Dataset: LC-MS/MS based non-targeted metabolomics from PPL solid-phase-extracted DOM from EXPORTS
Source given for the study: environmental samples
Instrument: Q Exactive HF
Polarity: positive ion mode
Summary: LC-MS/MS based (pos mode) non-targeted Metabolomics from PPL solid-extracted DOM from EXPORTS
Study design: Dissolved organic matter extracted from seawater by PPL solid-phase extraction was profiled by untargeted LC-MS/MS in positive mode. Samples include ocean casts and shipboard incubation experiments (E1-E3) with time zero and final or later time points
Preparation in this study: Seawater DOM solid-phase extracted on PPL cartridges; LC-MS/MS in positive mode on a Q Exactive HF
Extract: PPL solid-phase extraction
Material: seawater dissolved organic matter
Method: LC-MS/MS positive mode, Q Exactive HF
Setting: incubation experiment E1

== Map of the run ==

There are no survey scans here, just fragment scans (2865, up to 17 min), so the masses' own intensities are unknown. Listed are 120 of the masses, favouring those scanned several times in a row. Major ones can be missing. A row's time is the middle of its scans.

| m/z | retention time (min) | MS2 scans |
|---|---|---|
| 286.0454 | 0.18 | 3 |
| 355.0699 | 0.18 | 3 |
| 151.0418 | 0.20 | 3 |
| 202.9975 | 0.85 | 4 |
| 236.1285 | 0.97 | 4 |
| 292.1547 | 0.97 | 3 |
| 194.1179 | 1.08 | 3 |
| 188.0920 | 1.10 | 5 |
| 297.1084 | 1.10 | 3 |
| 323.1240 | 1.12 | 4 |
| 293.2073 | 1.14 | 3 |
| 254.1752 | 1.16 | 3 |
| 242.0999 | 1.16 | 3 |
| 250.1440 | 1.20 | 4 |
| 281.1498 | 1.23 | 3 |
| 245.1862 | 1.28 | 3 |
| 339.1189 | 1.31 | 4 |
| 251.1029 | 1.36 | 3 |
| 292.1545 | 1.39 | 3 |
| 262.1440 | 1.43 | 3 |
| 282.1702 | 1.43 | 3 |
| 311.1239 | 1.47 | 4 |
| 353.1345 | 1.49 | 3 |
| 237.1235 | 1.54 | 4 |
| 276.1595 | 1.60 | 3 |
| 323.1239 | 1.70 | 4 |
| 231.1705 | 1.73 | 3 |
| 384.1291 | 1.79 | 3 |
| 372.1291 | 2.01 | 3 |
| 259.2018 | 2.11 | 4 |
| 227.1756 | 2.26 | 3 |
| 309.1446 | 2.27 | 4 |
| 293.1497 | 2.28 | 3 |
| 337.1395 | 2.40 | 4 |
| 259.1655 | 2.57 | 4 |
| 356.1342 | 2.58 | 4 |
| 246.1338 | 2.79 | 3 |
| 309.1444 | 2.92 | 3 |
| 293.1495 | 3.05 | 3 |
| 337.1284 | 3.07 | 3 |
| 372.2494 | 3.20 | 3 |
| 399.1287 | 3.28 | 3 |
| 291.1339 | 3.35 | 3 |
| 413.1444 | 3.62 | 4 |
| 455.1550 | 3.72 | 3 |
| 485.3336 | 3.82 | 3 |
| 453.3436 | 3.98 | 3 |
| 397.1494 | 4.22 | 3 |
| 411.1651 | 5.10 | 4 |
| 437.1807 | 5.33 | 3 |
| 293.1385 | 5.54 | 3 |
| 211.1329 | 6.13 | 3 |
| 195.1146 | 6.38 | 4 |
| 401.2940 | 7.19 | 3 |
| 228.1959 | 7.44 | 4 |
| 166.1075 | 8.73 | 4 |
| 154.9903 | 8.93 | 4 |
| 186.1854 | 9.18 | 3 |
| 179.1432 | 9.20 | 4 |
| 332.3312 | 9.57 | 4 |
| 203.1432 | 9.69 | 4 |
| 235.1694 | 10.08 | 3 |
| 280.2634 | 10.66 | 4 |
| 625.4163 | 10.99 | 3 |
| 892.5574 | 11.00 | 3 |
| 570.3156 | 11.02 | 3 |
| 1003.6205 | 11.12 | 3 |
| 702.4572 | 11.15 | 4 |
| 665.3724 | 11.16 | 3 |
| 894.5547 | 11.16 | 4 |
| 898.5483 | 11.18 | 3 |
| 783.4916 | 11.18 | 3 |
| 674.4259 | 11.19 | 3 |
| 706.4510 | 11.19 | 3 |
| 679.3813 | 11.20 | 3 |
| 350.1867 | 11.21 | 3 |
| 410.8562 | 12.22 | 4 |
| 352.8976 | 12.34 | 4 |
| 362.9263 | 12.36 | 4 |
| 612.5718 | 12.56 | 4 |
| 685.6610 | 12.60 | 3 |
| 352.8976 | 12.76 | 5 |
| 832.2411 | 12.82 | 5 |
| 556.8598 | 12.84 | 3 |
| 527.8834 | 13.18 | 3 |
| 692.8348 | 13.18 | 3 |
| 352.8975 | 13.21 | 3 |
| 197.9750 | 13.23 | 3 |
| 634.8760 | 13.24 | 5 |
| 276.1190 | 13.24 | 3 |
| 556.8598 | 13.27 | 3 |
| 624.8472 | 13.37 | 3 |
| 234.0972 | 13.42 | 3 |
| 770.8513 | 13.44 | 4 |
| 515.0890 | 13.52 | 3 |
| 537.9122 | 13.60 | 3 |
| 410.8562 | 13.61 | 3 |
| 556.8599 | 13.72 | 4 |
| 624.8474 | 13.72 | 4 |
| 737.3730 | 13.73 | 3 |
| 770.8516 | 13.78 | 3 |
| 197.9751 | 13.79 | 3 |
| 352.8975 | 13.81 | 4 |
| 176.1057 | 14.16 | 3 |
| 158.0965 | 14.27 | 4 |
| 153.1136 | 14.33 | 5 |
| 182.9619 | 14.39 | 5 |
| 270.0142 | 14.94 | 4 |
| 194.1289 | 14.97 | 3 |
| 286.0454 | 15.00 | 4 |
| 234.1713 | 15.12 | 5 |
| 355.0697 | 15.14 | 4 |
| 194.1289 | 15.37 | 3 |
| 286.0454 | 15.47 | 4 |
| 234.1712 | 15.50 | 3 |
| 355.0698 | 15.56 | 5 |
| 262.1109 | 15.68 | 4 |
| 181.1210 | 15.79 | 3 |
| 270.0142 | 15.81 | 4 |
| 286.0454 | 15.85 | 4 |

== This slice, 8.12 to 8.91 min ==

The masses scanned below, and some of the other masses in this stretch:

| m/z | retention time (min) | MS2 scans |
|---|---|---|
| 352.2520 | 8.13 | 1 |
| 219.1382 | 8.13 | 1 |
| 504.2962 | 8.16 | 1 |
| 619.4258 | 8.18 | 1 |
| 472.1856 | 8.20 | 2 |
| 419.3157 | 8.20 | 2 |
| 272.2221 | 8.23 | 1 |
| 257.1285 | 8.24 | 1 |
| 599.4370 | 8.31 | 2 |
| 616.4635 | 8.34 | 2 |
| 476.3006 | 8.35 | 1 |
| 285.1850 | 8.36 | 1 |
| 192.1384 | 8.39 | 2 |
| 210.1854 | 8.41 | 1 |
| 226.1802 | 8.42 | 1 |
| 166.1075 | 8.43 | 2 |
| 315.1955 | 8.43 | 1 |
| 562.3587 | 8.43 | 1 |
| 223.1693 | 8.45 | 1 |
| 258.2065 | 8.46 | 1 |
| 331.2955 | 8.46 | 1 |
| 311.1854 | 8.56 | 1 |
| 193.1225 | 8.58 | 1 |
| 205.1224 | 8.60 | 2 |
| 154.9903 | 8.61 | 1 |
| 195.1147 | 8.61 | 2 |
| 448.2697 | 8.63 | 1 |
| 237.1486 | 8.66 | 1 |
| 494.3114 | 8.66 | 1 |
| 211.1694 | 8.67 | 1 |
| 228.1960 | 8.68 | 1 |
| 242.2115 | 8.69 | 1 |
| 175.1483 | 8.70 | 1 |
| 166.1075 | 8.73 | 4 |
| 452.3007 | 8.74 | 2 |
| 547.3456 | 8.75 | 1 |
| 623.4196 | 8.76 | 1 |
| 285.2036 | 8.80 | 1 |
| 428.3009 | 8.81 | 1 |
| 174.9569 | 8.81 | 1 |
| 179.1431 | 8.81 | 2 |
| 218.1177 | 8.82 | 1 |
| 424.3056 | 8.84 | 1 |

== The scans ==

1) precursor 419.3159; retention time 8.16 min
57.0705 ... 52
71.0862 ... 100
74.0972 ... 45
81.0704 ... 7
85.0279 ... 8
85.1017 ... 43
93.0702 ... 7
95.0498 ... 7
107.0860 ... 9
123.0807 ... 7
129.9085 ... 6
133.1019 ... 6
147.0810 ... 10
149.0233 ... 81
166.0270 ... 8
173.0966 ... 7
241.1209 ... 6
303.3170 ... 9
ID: Likely formula C26H42O4 ([M+H]+, ion C26H43O4+). Class: Benzene and substituted derivatives.
Peak assignments:
- 173.0966 = C12H13O+
- 149.0233 = C8H5O3+
- 147.0810 = C10H11O+
- 133.1019 = C10H13+
- 123.0807 = C8H11O+
- 107.0860 = C8H11+
- 95.0498 = C6H7O+
- 93.0702 = C7H9+
- 85.1017 = C6H13+
- 85.0279 = C4H5O2+
- 81.0704 = C6H9+
- 71.0862 = C5H11+
- 57.0705 = C4H9+

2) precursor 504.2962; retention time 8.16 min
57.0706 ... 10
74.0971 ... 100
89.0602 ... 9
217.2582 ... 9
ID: Fragments with one fitting formula: 89.0602 C4H9O2+, 74.0971 C4H12N+, 57.0706 C4H9+. Formula candidates: C28H42NO7+ 0.61.

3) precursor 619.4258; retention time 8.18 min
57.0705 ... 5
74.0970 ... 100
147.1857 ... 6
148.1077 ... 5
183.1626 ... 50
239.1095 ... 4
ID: Fragments with one fitting formula: 74.0970 C4H12N+. Formula candidates: C42H55N2O2+ 0.39.

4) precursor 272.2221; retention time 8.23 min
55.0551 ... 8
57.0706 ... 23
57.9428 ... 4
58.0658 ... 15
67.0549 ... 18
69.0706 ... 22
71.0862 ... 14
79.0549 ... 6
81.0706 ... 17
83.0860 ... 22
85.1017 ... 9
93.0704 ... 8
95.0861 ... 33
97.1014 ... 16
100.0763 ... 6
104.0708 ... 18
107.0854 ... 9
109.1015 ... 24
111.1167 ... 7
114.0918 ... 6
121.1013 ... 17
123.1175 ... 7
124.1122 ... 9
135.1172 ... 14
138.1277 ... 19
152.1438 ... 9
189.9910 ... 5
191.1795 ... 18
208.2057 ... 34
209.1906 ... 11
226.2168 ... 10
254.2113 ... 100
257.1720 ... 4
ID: Likely formula C15H29NO3 ([M+H]+, ion C15H30NO3+).
Possible structures for C15H29NO3 [M+H]+ (probability):
- 15-amino-15-oxopentadecanoic acid, NC(=O)CCCCCCCCCCCCCC(=O)O (in silico), p=0.16
- none of these, p=0.84
Peak assignments:
- 226.2168 = C14H28NO+
- 209.1906 = C14H25O+
- 208.2057 = C14H26N+
- 191.1795 = C14H23+
- 152.1438 = C10H18N+
- 138.1277 = C9H16N+
- 135.1172 = C10H15+
- 124.1122 = C8H14N+
- 123.1175 = C9H15+
- 121.1013 = C9H13+
- 114.0918 = C6H12NO+
- 111.1167 = C8H15+
- 109.1015 = C8H13+
- 107.0854 = C8H11+
- 104.0708 = C4H10NO2+
- 100.0763 = C5H10NO+
- 97.1014 = C7H13+
- 95.0861 = C7H11+
- 93.0704 = C7H9+
- 85.1017 = C6H13+
- 83.0860 = C6H11+
- 81.0706 = C6H9+
- 79.0549 = C6H7+
- 71.0862 = C5H11+
- 69.0706 = C5H9+
- 67.0549 = C5H7+
- 58.0658 = C3H8N+
- 57.0706 = C4H9+
- 55.0551 = C4H7+

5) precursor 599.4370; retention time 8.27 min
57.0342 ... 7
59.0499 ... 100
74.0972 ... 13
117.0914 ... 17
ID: Likely PPG (10), CC(O)COC(C)COC(C)COC(C)COC(C)COC(C)COC(C)COC(C)COC(C)COC(C)CO or a close isomer (C30H62O11, [M+H]+). Class: Organooxygen compounds.
Possible structures for C30H62O11 [M+H]+ (probability):
- PPG (10), CC(O)COC(C)COC(C)COC(C)COC(C)COC(C)COC(C)COC(C)COC(C)COC(C)CO, p=0.45
- CC(O)COC(C)COC(C)COC(C)COC(C)COCC(C)OCC(C)OCC(C)OCC(C)OCC(C)O, p=0.11
- none of these, p=0.44
Peak assignments:
- 117.0914 = C6H13O2+
- 59.0499 = C3H7O+
- 57.0342 = C3H5O+

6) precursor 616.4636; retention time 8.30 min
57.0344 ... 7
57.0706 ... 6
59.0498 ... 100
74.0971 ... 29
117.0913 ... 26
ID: Comes out with scan 5, and the two masses fit one molecule, C30H62O11, as [M+H]+ there and [M+NH4]+ here. The ion is then C30H66NO11+.
Peak assignments:
- 117.0913 = C6H13O2+
- 59.0498 = C3H7O+
- 57.0706 = C4H9+
- 57.0344 = C3H5O+

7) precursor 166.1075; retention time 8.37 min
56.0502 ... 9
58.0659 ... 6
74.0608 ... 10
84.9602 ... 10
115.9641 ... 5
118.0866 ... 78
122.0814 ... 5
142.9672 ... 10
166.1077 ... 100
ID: Composition C6H16NO4+; not identified further.
Possible structures for C6H15NO4 [M+H]+ (probability):
- 2-hydroxy-N,N-bis(2-hydroxyethyl)ethanamine oxide, [O-][N+](CCO)(CCO)CCO, p=0.48
- none of these, p=0.52
Peak assignments:
- 166.1077 = C6H16NO4+ (precursor)
- 122.0814 = C4H12NO3+
- 118.0866 = C5H12NO2+
- 74.0608 = C3H8NO+
- 58.0659 = C3H8N+
- 56.0502 = C3H6N+

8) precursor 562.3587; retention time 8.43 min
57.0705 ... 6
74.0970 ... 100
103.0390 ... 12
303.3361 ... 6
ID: Formula candidates: C28H52NO10+ 0.64. Under C28H52NO10+: fragments: 103.0390 C4H7O3+, 57.0705 C4H9+.

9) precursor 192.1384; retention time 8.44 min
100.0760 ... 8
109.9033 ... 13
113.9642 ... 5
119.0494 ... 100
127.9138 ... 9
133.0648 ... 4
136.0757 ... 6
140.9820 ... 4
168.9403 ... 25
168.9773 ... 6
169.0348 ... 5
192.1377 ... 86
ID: Composition C12H18NO+; not identified further. Class: Benzene and substituted derivatives.
Peak assignments:
- 192.1377 = C12H18NO+ (precursor)
- 136.0757 = C8H10NO+
- 133.0648 = C9H9O+
- 119.0494 = C8H7O+
- 100.0760 = C5H10NO+

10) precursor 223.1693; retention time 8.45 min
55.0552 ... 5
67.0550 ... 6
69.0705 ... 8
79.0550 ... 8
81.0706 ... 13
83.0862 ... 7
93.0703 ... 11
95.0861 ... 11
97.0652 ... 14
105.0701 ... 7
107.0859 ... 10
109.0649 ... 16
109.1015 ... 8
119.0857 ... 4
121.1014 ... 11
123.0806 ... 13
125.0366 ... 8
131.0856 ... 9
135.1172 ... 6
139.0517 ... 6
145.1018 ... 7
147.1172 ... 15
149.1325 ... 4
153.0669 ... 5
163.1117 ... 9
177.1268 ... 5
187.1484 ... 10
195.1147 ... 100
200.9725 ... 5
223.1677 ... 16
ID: Composition C14H23O2+; not identified further.
Peak assignments:
- 223.1677 = C14H23O2+ (precursor)
- 187.1484 = C14H19+
- 163.1117 = C11H15O+
- 149.1325 = C11H17+
- 147.1172 = C11H15+
- 145.1018 = C11H13+
- 135.1172 = C10H15+
- 123.0806 = C8H11O+
- 121.1014 = C9H13+
- 119.0857 = C9H11+
- 109.1015 = C8H13+
- 109.0649 = C7H9O+
- 107.0859 = C8H11+
- 105.0701 = C8H9+
- 97.0652 = C6H9O+
- 95.0861 = C7H11+
- 93.0703 = C7H9+
- 83.0862 = C6H11+
- 81.0706 = C6H9+
- 79.0550 = C6H7+
- 69.0705 = C5H9+
- 67.0550 = C5H7+
- 55.0552 = C4H7+

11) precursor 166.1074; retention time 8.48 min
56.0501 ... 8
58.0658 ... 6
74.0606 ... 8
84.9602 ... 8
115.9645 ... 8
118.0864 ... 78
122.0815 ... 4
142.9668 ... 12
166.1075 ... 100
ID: Composition C6H16NO4+; not identified further.
Possible structures for C6H15NO4 [M+H]+ (probability):
- 2-hydroxy-N,N-bis(2-hydroxyethyl)ethanamine oxide, [O-][N+](CCO)(CCO)CCO, p=0.48
- none of these, p=0.52
Peak assignments:
- 166.1075 = C6H16NO4+ (precursor)
- 122.0815 = C4H12NO3+
- 118.0864 = C5H12NO2+
- 74.0606 = C3H8NO+
- 58.0658 = C3H8N+
- 56.0501 = C3H6N+

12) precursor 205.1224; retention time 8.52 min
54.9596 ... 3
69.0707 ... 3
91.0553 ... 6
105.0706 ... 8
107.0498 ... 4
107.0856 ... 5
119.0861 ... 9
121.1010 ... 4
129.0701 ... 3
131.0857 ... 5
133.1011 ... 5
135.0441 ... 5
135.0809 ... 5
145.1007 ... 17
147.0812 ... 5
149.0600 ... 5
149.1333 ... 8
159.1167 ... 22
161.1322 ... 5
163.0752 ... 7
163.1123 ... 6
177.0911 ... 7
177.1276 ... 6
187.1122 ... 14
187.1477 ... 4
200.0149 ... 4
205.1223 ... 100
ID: Composition C13H17O2+; not identified further.
Peak assignments:
- 205.1223 = C13H17O2+ (precursor)
- 187.1122 = C13H15O+
- 177.1276 = C12H17O+
- 177.0911 = C11H13O2+
- 163.1123 = C11H15O+
- 163.0752 = C10H11O2+
- 161.1322 = C12H17+
- 159.1167 = C12H15+
- 149.1333 = C11H17+
- 149.0600 = C9H9O2+
- 147.0812 = C10H11O+
- 145.1007 = C11H13+
- 135.0809 = C9H11O+
- 135.0441 = C8H7O2+
- 133.1011 = C10H13+
- 131.0857 = C10H11+
- 129.0701 = C10H9+
- 121.1010 = C9H13+
- 119.0861 = C9H11+
- 107.0856 = C8H11+
- 107.0498 = C7H7O+
- 105.0706 = C8H9+
- 91.0553 = C7H7+
- 69.0707 = C5H9+

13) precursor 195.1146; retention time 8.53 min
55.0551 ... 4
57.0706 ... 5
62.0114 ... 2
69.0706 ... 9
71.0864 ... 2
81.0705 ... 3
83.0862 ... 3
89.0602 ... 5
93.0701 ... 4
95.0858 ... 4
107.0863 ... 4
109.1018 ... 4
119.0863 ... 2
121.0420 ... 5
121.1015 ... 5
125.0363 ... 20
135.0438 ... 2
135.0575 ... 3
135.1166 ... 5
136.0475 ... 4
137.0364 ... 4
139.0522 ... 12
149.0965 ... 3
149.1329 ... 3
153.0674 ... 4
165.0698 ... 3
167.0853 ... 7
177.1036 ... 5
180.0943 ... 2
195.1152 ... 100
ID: Likely formula C8H19O3P ([M+H]+, ion C8H20O3P+). Class: Organic phosphonic acids and derivatives.
Possible structures for C8H19O3P [M+H]+ (probability):
- Octylphosphonic acid, CCCCCCCCP(=O)(O)O, p=0.27
- none of these, p=0.73
Peak assignments:
- 195.1152 = C8H20O3P+ (precursor)
- 153.0674 = C5H14O3P+
- 139.0522 = C4H12O3P+
- 137.0364 = C4H10O3P+
- 125.0363 = C3H10O3P+
- 109.1018 = C8H13+
- 107.0863 = C8H11+
- 95.0858 = C7H11+
- 93.0701 = C7H9+
- 83.0862 = C6H11+
- 81.0705 = C6H9+
- 71.0864 = C5H11+
- 69.0706 = C5H9+
- 57.0706 = C4H9+
- 55.0551 = C4H7+

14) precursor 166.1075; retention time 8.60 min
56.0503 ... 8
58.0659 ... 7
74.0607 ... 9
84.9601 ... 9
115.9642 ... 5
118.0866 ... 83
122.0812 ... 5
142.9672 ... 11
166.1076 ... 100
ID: Composition C6H16NO4+; not identified further.
Possible structures for C6H15NO4 [M+H]+ (probability):
- 2-hydroxy-N,N-bis(2-hydroxyethyl)ethanamine oxide, [O-][N+](CCO)(CCO)CCO, p=0.48
- none of these, p=0.52
Peak assignments:
- 166.1076 = C6H16NO4+ (precursor)
- 122.0812 = C4H12NO3+
- 118.0866 = C5H12NO2+
- 74.0607 = C3H8NO+
- 58.0659 = C3H8N+
- 56.0503 = C3H6N+

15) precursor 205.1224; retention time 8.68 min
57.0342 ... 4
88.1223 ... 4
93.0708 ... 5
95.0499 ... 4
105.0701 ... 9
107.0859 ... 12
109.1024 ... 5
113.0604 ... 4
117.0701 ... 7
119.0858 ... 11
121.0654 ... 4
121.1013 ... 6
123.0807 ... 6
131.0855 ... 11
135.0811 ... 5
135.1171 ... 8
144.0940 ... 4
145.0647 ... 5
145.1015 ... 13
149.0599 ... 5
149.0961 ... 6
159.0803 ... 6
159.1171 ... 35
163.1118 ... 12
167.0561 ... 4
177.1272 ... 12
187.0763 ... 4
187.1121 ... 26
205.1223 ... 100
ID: Composition C13H17O2+; not identified further.
Peak assignments:
- 205.1223 = C13H17O2+ (precursor)
- 187.1121 = C13H15O+
- 177.1272 = C12H17O+
- 163.1118 = C11H15O+
- 159.1171 = C12H15+
- 159.0803 = C11H11O+
- 149.0961 = C10H13O+
- 149.0599 = C9H9O2+
- 145.1015 = C11H13+
- 145.0647 = C10H9O+
- 144.0940 = C11H12+•
- 135.1171 = C10H15+
- 135.0811 = C9H11O+
- 131.0855 = C10H11+
- 123.0807 = C8H11O+
- 121.1013 = C9H13+
- 121.0654 = C8H9O+
- 119.0858 = C9H11+
- 117.0701 = C9H9+
- 113.0604 = C6H9O2+
- 109.1024 = C8H13+
- 107.0859 = C8H11+
- 105.0701 = C8H9+
- 95.0499 = C6H7O+
- 93.0708 = C7H9+
- 57.0342 = C3H5O+

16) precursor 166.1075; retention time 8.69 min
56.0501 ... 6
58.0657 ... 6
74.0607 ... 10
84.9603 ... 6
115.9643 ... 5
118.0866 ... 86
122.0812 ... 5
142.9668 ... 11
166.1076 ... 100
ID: Composition C6H16NO4+; not identified further.
Possible structures for C6H15NO4 [M+H]+ (probability):
- 2-hydroxy-N,N-bis(2-hydroxyethyl)ethanamine oxide, [O-][N+](CCO)(CCO)CCO, p=0.48
- none of these, p=0.52
Peak assignments:
- 166.1076 = C6H16NO4+ (precursor)
- 122.0812 = C4H12NO3+
- 118.0866 = C5H12NO2+
- 74.0607 = C3H8NO+
- 58.0657 = C3H8N+
- 56.0501 = C3H6N+

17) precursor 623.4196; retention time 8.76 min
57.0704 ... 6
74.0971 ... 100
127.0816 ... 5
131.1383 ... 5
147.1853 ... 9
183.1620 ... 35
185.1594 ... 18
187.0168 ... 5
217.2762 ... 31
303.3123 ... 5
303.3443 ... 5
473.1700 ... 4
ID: Fragments with one fitting formula: 74.0971 C4H12N+, 57.0704 C4H9+.

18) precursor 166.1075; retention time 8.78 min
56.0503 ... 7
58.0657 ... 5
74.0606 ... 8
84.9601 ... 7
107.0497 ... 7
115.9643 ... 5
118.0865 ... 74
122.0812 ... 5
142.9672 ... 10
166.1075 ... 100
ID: Composition C6H16NO4+; not identified further.
Possible structures for C6H15NO4 [M+H]+ (probability):
- 2-hydroxy-N,N-bis(2-hydroxyethyl)ethanamine oxide, [O-][N+](CCO)(CCO)CCO, p=0.48
- none of these, p=0.52
Peak assignments:
- 166.1075 = C6H16NO4+ (precursor)
- 122.0812 = C4H12NO3+
- 118.0865 = C5H12NO2+
- 74.0606 = C3H8NO+
- 58.0657 = C3H8N+
- 56.0503 = C3H6N+

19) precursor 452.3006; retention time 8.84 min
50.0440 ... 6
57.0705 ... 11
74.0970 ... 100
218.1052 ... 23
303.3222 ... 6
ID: Composition C25H42NO6+; not identified further.
Peak assignments:
- 74.0970 = C4H12N+
- 57.0705 = C4H9+

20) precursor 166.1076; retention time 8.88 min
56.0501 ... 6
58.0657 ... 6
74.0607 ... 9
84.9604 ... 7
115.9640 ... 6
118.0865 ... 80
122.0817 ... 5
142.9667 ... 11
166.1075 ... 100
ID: Composition C6H16NO4+; not identified further.
Possible structures for C6H15NO4 [M+H]+ (probability):
- 2-hydroxy-N,N-bis(2-hydroxyethyl)ethanamine oxide, [O-][N+](CCO)(CCO)CCO, p=0.48
- none of these, p=0.52
Peak assignments:
- 166.1075 = C6H16NO4+ (precursor)
- 122.0817 = C4H12NO3+
- 118.0865 = C5H12NO2+
- 74.0607 = C3H8NO+
- 58.0657 = C3H8N+
- 56.0501 = C3H6N+

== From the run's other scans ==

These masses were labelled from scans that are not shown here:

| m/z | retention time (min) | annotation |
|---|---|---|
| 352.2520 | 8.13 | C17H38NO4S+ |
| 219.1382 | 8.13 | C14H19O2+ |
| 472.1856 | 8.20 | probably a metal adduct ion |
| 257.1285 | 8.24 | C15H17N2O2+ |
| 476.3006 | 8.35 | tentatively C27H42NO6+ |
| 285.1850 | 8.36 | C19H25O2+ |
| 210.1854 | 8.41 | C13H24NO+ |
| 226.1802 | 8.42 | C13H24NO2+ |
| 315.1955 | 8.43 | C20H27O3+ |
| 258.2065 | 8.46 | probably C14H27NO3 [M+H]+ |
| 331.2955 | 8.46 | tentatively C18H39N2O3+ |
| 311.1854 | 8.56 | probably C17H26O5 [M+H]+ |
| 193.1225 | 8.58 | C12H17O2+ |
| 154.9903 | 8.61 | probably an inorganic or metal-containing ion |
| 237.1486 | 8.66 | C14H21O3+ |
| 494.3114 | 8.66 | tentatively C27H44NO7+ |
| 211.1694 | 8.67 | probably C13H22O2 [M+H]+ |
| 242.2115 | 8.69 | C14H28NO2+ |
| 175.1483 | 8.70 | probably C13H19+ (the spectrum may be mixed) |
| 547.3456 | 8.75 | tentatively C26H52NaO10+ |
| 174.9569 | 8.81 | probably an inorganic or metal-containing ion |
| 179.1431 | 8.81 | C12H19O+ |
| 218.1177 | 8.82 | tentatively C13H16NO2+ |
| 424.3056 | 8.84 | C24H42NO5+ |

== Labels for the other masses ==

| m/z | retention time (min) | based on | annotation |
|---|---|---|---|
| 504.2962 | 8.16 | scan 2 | not assigned |
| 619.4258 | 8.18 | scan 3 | not assigned |
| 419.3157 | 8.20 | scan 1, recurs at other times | probably C26H42O4 [M+H]+ (perhaps background, or a peak's tail) |
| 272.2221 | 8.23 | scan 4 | probably C15H29NO3 [M+H]+ |
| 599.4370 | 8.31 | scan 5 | likely PPG (10) or an isomer, C30H62O11 [M+H]+, usually a lab contaminant |
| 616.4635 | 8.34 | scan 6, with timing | probably [M+NH4]+ of the molecule that gives 599.4370 (likely PPG (10) or an isomer), usually a lab contaminant |
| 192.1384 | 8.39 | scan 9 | C12H18NO+ |
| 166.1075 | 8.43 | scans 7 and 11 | C6H16NO4+ |
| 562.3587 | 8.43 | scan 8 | not assigned |
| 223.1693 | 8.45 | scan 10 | C14H23O2+ |
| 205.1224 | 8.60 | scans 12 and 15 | C13H17O2+ |
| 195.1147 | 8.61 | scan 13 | probably C8H19O3P [M+H]+ |
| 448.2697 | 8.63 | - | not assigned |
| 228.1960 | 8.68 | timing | probably [M+NH4]+ of the molecule that gives 211.1694 (C13H22O2) |
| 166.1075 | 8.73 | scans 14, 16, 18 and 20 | C6H16NO4+ |
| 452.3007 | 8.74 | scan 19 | C25H42NO6+ |
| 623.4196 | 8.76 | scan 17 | not assigned |
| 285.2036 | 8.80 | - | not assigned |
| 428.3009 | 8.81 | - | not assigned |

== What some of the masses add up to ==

- At 8.31 min, 2 masses probably come from one molecule, likely PPG (10) or an isomer (C30H62O11), usually a lab contaminant: 599.4370 [M+H]+ and 616.4635 [M+NH4]+.
- At 8.67 min, 2 masses probably come from one molecule, C13H22O2: 211.1694 [M+H]+ and 228.1960 [M+NH4]+.